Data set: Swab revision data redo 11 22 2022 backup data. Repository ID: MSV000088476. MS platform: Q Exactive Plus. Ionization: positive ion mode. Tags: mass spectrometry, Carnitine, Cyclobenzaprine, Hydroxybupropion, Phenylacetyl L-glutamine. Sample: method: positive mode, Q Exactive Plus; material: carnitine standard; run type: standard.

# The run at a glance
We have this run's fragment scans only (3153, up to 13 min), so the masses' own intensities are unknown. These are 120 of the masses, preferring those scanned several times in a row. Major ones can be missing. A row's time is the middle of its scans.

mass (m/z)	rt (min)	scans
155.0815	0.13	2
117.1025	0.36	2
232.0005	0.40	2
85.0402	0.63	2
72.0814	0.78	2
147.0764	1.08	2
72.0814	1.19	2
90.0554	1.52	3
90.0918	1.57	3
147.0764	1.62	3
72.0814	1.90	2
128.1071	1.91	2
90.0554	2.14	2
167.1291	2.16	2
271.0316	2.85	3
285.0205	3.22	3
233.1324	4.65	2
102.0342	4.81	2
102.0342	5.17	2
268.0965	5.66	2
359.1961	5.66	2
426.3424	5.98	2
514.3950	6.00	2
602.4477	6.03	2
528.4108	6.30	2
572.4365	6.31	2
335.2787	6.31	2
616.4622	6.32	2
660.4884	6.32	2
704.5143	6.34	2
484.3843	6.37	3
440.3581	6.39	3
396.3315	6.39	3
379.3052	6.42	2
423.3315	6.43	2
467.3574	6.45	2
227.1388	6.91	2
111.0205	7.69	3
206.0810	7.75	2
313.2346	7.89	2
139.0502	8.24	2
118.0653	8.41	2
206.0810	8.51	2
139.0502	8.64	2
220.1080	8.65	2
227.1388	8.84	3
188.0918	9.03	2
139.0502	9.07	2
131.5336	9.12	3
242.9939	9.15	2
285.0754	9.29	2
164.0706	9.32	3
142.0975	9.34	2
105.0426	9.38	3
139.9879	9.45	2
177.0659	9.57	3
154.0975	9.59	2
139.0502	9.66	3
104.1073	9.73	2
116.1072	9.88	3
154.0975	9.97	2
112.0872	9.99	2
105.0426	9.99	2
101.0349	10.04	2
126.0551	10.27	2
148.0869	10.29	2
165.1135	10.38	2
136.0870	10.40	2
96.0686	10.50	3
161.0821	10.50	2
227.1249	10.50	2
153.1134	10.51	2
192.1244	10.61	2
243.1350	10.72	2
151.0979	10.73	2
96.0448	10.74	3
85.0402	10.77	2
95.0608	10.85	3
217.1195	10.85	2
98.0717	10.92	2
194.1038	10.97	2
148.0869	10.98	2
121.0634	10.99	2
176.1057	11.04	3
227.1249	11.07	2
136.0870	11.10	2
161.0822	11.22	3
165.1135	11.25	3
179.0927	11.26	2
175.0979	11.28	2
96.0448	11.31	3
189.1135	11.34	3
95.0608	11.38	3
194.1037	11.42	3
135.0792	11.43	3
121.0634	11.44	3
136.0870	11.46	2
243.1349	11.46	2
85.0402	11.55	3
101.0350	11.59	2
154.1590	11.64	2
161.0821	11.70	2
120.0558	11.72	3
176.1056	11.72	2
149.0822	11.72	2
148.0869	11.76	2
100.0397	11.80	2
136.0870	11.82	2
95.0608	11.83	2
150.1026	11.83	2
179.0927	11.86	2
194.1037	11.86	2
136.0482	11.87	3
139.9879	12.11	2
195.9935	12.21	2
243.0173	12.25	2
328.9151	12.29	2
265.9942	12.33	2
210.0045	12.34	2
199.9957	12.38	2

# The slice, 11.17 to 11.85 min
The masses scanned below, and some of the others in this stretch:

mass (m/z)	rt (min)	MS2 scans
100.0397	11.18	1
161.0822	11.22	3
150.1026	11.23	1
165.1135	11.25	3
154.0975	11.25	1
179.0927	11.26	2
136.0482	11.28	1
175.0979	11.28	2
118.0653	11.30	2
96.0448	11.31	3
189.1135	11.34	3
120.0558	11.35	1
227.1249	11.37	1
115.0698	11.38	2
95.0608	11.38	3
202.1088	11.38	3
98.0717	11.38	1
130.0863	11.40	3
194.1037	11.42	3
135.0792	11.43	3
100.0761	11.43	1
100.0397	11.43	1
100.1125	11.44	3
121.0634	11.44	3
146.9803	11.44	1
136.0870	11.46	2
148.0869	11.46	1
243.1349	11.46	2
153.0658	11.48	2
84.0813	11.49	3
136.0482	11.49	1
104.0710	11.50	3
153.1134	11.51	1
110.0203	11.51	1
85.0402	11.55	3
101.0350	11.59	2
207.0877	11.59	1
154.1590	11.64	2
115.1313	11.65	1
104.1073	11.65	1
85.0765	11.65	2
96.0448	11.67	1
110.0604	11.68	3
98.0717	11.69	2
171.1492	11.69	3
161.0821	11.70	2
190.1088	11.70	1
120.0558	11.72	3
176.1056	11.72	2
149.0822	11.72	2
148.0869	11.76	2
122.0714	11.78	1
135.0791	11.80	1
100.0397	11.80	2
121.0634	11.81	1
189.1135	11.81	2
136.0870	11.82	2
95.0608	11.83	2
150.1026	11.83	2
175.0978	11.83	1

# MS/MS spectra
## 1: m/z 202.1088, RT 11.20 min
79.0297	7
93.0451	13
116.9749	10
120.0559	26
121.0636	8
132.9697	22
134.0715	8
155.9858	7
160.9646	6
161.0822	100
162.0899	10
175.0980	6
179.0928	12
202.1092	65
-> Composition C10H12N5+; not identified further. (p = 1.00).
Annotated peaks: 79.0297 C4H3N2+ | 93.0451 C5H5N2+ | 120.0559 C6H6N3+ (C4H6N2 lost) | 134.0715 C7H8N3+ (C3H4N2 lost) | 161.0822 C8H9N4+ (C2H3N lost) | 175.0980 C9H11N4+ (HCN lost) | 202.1092 precursor

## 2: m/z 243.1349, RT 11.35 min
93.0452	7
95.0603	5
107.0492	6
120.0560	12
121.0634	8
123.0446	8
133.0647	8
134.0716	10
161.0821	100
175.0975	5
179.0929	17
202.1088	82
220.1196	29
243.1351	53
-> Composition C12H15N6+; not identified further. Another ion of the same compound would help confirm this. (p = 0.98).
Annotated peaks: 93.0452 C5H5N2+ | 95.0603 C5H7N2+ | 120.0560 C6H6N3+ | 134.0716 C7H8N3+ | 161.0821 C8H9N4+ (C4H6N2 lost) | 175.0975 C9H11N4+ (C3H4N2 lost) | 202.1088 C10H12N5+ (C2H3N lost) | 243.1351 precursor

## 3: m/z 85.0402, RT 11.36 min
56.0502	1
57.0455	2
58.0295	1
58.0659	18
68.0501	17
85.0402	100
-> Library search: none. No formula scored well. Fragments with one fitting formula: 57.0455 C2H5N2+.

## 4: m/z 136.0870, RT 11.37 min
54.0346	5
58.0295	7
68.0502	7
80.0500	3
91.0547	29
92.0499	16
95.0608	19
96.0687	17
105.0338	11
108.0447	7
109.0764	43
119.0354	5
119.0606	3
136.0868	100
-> Composition C7H10N3+; not identified further. (p = 1.00).
Annotated peaks: 54.0346 C3H4N+ (C4H6N2 lost) | 68.0502 C4H6N+ (C3H4N2 lost) | 80.0500 C5H6N+ (C2H4N2 lost) | 92.0499 C6H6N+ (CH4N2 lost) | 95.0608 C5H7N2+ (C2H3N lost) | 109.0764 C6H9N2+ (HCN lost) | 119.0606 C7H7N2+ (NH3 lost) | 136.0868 precursor

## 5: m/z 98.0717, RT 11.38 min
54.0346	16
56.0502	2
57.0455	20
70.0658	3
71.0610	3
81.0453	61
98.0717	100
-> Composition C4H8N3+; not identified further. (p = 1.00).
Annotated peaks: 54.0346 C3H4N+ (CH4N2 lost) | 57.0455 C2H5N2+ (C2H3N lost) | 71.0610 C3H7N2+ (HCN lost) | 81.0453 C4H5N2+ (NH3 lost) | 98.0717 precursor

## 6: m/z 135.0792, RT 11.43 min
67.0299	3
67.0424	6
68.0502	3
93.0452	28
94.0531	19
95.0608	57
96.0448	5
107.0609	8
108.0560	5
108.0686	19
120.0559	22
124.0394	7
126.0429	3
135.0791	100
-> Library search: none. No formula scored well. Neutral losses: HCN to 108.0686. Fragments with one fitting formula: 120.0559 C6H6N3+, 107.0609 C6H7N2+, 95.0608 C5H7N2+, 93.0452 C5H5N2+.

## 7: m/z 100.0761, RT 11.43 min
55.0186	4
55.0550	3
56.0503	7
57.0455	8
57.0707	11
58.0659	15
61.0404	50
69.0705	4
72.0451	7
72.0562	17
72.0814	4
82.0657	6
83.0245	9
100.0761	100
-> Likely formula C5H9NO ([M+H]+, ion C5H10NO+).

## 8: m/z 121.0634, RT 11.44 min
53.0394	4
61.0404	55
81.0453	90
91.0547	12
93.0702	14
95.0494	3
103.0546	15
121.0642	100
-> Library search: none. No formula scored well. Fragments with one fitting formula: 103.0546 C8H7+, 93.0702 C7H9+, 91.0547 C7H7+, 81.0453 C4H5N2+.

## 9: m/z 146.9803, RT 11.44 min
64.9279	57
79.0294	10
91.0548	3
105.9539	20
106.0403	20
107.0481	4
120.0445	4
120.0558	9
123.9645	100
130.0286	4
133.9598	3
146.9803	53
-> Likely magnesium adduct ion: MgC2H4N2O2Cl+. (p = 0.69)

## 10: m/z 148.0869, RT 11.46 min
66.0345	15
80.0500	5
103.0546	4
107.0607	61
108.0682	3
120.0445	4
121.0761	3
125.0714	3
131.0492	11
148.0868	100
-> Composition C8H10N3+; not identified further. (p = 1.00).
Annotated peaks: 66.0345 C4H4N+ (C4H6N2 lost) | 80.0500 C5H6N+ (C3H4N2 lost) | 107.0607 C6H7N2+ (C2H3N lost) | 121.0761 C7H9N2+ (HCN lost) | 148.0868 precursor

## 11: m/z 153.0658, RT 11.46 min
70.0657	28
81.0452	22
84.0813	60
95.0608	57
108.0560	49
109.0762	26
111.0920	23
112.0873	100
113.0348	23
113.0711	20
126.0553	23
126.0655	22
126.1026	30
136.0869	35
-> Composition C7H9N2O2+; not identified further.

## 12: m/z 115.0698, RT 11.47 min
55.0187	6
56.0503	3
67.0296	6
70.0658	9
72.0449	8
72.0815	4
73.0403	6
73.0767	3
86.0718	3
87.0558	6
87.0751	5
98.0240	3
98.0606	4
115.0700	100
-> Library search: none. No formula scored well. Neutral losses: CO to 87.0751.

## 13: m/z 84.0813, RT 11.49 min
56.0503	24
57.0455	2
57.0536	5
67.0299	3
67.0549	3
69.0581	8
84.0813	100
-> Likely formula C5H9N ([M+H]+, ion C5H10N+). (p = 0.72).
Annotated peaks: 56.0503 C3H6N+ (C2H4 lost) | 67.0549 C5H7+ (NH3 lost) | 84.0813 precursor

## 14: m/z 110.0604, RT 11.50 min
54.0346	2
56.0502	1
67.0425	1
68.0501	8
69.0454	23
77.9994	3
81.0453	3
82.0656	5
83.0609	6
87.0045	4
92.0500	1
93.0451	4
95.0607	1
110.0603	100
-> Composition C6H8NO+; not identified further. Possibly formed in the source.

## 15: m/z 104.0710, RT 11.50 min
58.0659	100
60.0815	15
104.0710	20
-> Likely formula C4H9NO2 ([M+H]+, ion C4H10NO2+). (p = 0.83).
Annotated peaks: 58.0659 C3H8N+ (CH2O2 lost) | 60.0815 C3H10N+ (CO2 lost) | 104.0710 precursor

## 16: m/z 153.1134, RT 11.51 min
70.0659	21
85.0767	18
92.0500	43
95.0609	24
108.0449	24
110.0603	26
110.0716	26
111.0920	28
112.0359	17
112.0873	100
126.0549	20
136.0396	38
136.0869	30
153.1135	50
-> Composition C7H13N4+; not identified further. (p = 0.99).
Annotated peaks: 70.0659 C4H8N+ (C3H5N3 lost) | 85.0767 C4H9N2+ (C3H4N2 lost) | 92.0500 C6H6N+ (CH7N3 lost) | 95.0609 C5H7N2+ (C2H6N2 lost) | 110.0716 C5H8N3+ (C2H5N lost) | 111.0920 C6H11N2+ (CH2N2 lost) | 112.0873 C5H10N3+ (C2H3N lost) | 136.0869 C7H10N3+ (NH3 lost) | 153.1135 precursor

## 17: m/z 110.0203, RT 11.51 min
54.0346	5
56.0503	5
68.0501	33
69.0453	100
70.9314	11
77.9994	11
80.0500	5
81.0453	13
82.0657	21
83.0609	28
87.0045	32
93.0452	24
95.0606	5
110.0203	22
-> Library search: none. No formula scored well.

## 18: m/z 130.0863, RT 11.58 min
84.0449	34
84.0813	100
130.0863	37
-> Tentatively Pipecolic acid, O=C(O)C1CCCCN1 (C6H11NO2, [M+H]+). (p = 0.70).
Possible structures for C6H11NO2 [M+H]+ (probability): Pipecolic acid, O=C(O)C1CCCCN1: 0.70 | something else: 0.30
Annotated peaks: 84.0449 C4H6NO+ (C2H6O lost) | 84.0813 C5H10N+ (CH2O2 lost) | 130.0863 precursor

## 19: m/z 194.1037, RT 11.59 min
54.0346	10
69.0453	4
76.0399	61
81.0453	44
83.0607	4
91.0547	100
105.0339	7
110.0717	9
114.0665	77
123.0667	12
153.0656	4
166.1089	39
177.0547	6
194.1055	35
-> Tentative composition C8H12N5O+. This spectrum alone may not be enough to confirm it. (p = 0.81).
Annotated peaks: 54.0346 C3H4N+ | 69.0453 C3H5N2+ | 81.0453 C4H5N2+ | 83.0607 C4H7N2+ | 110.0717 C5H8N3+ (C3H4N2O lost) | 114.0665 C4H8N3O+ (C4H4N2 lost) | 123.0667 C5H7N4+ (C3H5NO lost) | 166.1089 C7H12N5+ (CO lost) | 194.1055 precursor

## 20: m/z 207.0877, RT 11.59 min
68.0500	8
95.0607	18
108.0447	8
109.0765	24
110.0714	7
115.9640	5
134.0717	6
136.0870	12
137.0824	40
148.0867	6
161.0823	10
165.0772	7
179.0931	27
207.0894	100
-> Composition C9H11N4O2+; not identified further. (p = 0.99).
Annotated peaks: 68.0500 C4H6N+ | 95.0607 C5H7N2+ | 108.0447 C6H6NO+ (C3H5N3O lost) | 109.0765 C6H9N2+ (C3H2N2O2 lost) | 110.0714 C5H8N3+ (C4H3NO2 lost) | 134.0717 C7H8N3+ (C2H3NO2 lost) | 136.0870 C7H10N3+ (C2HNO2 lost) | 137.0824 C6H9N4+ (C3H2O2 lost) | 148.0867 C8H10N3+ (CHNO2 lost) | 161.0823 C8H9N4+ (CH2O2 lost) | 165.0772 C7H9N4O+ (C2H2O lost) | 179.0931 C8H11N4O+ (CO lost) | 207.0894 precursor

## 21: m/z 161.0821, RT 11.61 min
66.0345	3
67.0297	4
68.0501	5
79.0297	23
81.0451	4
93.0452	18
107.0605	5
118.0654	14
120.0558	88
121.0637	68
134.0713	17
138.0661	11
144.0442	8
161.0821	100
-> Composition C8H9N4+; not identified further. (p = 1.00).
Annotated peaks: 67.0297 C3H3N2+ (C5H6N2 lost) | 68.0501 C4H6N+ (C4H3N3 lost) | 79.0297 C4H3N2+ (C4H6N2 lost) | 81.0451 C4H5N2+ (C4H4N2 lost) | 93.0452 C5H5N2+ (C3H4N2 lost) | 107.0605 C6H7N2+ (C2H2N2 lost) | 120.0558 C6H6N3+ (C2H3N lost) | 121.0637 C6H7N3+• | 134.0713 C7H8N3+ (HCN lost) | 161.0821 precursor

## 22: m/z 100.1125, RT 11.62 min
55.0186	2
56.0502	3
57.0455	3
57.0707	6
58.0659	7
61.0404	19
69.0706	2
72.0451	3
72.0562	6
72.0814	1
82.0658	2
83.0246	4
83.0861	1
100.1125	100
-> Tentative composition C6H14N+.

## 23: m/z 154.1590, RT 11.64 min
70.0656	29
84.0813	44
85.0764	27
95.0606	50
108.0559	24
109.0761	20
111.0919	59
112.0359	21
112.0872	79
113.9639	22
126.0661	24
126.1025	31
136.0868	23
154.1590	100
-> Tentative composition C10H20N+.

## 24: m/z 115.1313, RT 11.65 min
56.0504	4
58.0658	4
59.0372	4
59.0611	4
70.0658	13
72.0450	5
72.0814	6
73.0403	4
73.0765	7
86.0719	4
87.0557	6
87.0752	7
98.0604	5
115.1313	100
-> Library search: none. No formula scored well.

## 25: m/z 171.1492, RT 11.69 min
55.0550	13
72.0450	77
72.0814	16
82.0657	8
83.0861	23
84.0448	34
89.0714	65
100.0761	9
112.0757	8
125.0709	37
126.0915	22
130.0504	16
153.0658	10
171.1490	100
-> Likely formula C9H18N2O ([M+H]+, ion C9H19N2O+). (p = 0.84).
Annotated peaks: 55.0550 C4H7+ | 72.0450 C3H6NO+ (C6H13N lost) | 72.0814 C4H10N+ (C5H9NO lost) | 82.0657 C5H8N+ (C4H11NO lost) | 83.0861 C6H11+ (C3H8N2O lost) | 84.0448 C4H6NO+ (C5H13N lost) | 89.0714 C3H9N2O+ (C6H10 lost) | 100.0761 C5H10NO+ (C4H9N lost) | 112.0757 C6H10NO+ (C3H9N lost) | 126.0915 C7H12NO+ (C2H7N lost) | 171.1490 precursor

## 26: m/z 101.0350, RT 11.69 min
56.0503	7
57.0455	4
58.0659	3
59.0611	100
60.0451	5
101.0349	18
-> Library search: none. No formula scored well.

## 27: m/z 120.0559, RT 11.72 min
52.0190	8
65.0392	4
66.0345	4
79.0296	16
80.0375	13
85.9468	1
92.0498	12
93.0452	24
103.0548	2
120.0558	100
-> Composition C6H6N3+; not identified further. (p = 1.00).
Annotated peaks: 52.0190 C3H2N+ (C3H4N2 lost) | 65.0392 C5H5+ (CHN3 lost) | 66.0345 C4H4N+ (C2H2N2 lost) | 79.0296 C4H3N2+ (C2H3N lost) | 80.0375 C4H4N2+• | 93.0452 C5H5N2+ (HCN lost) | 120.0558 precursor

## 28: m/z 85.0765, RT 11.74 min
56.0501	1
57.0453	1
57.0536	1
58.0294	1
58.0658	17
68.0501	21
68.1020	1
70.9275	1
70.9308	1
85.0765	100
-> Likely formula C4H8N2 ([M+H]+, ion C4H9N2+). (p = 0.83).
Annotated peaks: 57.0453 C2H5N2+ (C2H4 lost) | 58.0658 C3H8N+ (HCN lost) | 68.0501 C4H6N+ (NH3 lost) | 85.0765 precursor

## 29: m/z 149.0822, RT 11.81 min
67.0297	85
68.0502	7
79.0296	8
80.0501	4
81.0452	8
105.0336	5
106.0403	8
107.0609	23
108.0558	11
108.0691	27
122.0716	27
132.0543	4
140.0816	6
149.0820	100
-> Composition C7H9N4+; not identified further. (p = 1.00).
Annotated peaks: 67.0297 C3H3N2+ (C4H6N2 lost) | 68.0502 C4H6N+ (C3H3N3 lost) | 79.0296 C4H3N2+ (C3H6N2 lost) | 80.0501 C5H6N+ (C2H3N3 lost) | 81.0452 C4H5N2+ (C3H4N2 lost) | 106.0403 C5H4N3+ (C2H5N lost) | 107.0609 C6H7N2+ (CH2N2 lost) | 108.0558 C5H6N3+ (C2H3N lost) | 108.0691 C6H8N2+• | 122.0716 C6H8N3+ (HCN lost) | 149.0820 precursor

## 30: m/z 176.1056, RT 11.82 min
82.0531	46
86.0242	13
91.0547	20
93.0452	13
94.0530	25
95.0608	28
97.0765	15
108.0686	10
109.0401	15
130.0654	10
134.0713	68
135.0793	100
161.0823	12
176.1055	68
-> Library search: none. No formula scored well. Fragments with one fitting formula: 134.0713 C7H8N3+, 130.0654 C9H8N+, 97.0765 C5H9N2+, 91.0547 C7H7+. Often a marker: 91.0547 (benzyl or tropylium); isomers are possible.

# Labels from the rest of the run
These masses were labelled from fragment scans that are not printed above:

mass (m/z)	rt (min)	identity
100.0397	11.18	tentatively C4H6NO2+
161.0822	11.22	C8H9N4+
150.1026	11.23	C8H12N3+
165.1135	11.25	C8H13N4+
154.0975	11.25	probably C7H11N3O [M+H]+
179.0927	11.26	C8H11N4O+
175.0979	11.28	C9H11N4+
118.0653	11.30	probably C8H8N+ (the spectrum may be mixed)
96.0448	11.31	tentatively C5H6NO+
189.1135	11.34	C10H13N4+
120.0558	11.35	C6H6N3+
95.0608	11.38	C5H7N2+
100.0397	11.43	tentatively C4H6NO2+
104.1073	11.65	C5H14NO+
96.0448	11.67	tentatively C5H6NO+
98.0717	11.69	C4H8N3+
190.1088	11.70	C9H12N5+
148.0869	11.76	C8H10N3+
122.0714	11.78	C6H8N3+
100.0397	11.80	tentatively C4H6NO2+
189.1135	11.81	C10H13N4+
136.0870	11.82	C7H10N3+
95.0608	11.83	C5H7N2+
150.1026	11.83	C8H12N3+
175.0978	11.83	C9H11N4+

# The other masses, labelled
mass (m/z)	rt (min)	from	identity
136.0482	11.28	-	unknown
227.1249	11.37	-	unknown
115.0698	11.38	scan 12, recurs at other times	unknown (perhaps background, or a peak's tail)
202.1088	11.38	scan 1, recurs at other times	C10H12N5+ (perhaps background, or a peak's tail)
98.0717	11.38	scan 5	C4H8N3+
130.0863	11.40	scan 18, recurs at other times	tentatively Pipecolic acid, C6H11NO2 [M+H]+ (perhaps background, or a peak's tail)
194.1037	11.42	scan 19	tentatively C8H12N5O+
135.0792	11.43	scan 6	unknown
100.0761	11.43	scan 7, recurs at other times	probably C5H9NO [M+H]+ (perhaps background, or a peak's tail)
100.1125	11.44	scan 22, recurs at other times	tentatively C6H14N+ (perhaps background, or a peak's tail)
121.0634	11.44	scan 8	unknown
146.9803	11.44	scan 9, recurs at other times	probably a magnesium adduct ion (perhaps background, or a peak's tail)
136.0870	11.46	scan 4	C7H10N3+
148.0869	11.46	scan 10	C8H10N3+
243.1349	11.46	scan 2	probably C12H15N6+
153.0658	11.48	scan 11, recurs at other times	probably C7H9N2O2+ (perhaps background, or a peak's tail)
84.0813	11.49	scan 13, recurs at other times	probably C5H9N [M+H]+ (perhaps background, or a peak's tail)
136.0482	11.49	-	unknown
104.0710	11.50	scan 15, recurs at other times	probably C4H9NO2 [M+H]+ (perhaps background, or a peak's tail)
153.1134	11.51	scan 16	C7H13N4+
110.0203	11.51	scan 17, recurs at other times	unknown (perhaps background, or a peak's tail)
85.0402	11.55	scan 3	unknown
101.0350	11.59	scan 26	unknown
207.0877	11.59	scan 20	C9H11N4O2+
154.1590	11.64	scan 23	tentatively C10H20N+
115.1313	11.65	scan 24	unknown
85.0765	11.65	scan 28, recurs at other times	probably C4H8N2 [M+H]+ (perhaps background, or a peak's tail)
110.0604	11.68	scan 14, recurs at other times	probably C6H8NO+ (perhaps background, or a peak's tail)
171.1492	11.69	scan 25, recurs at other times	probably C9H18N2O [M+H]+ (perhaps background, or a peak's tail)
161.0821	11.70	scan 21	C8H9N4+
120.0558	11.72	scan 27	C6H6N3+
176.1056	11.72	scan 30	unknown
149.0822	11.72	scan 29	C7H9N4+
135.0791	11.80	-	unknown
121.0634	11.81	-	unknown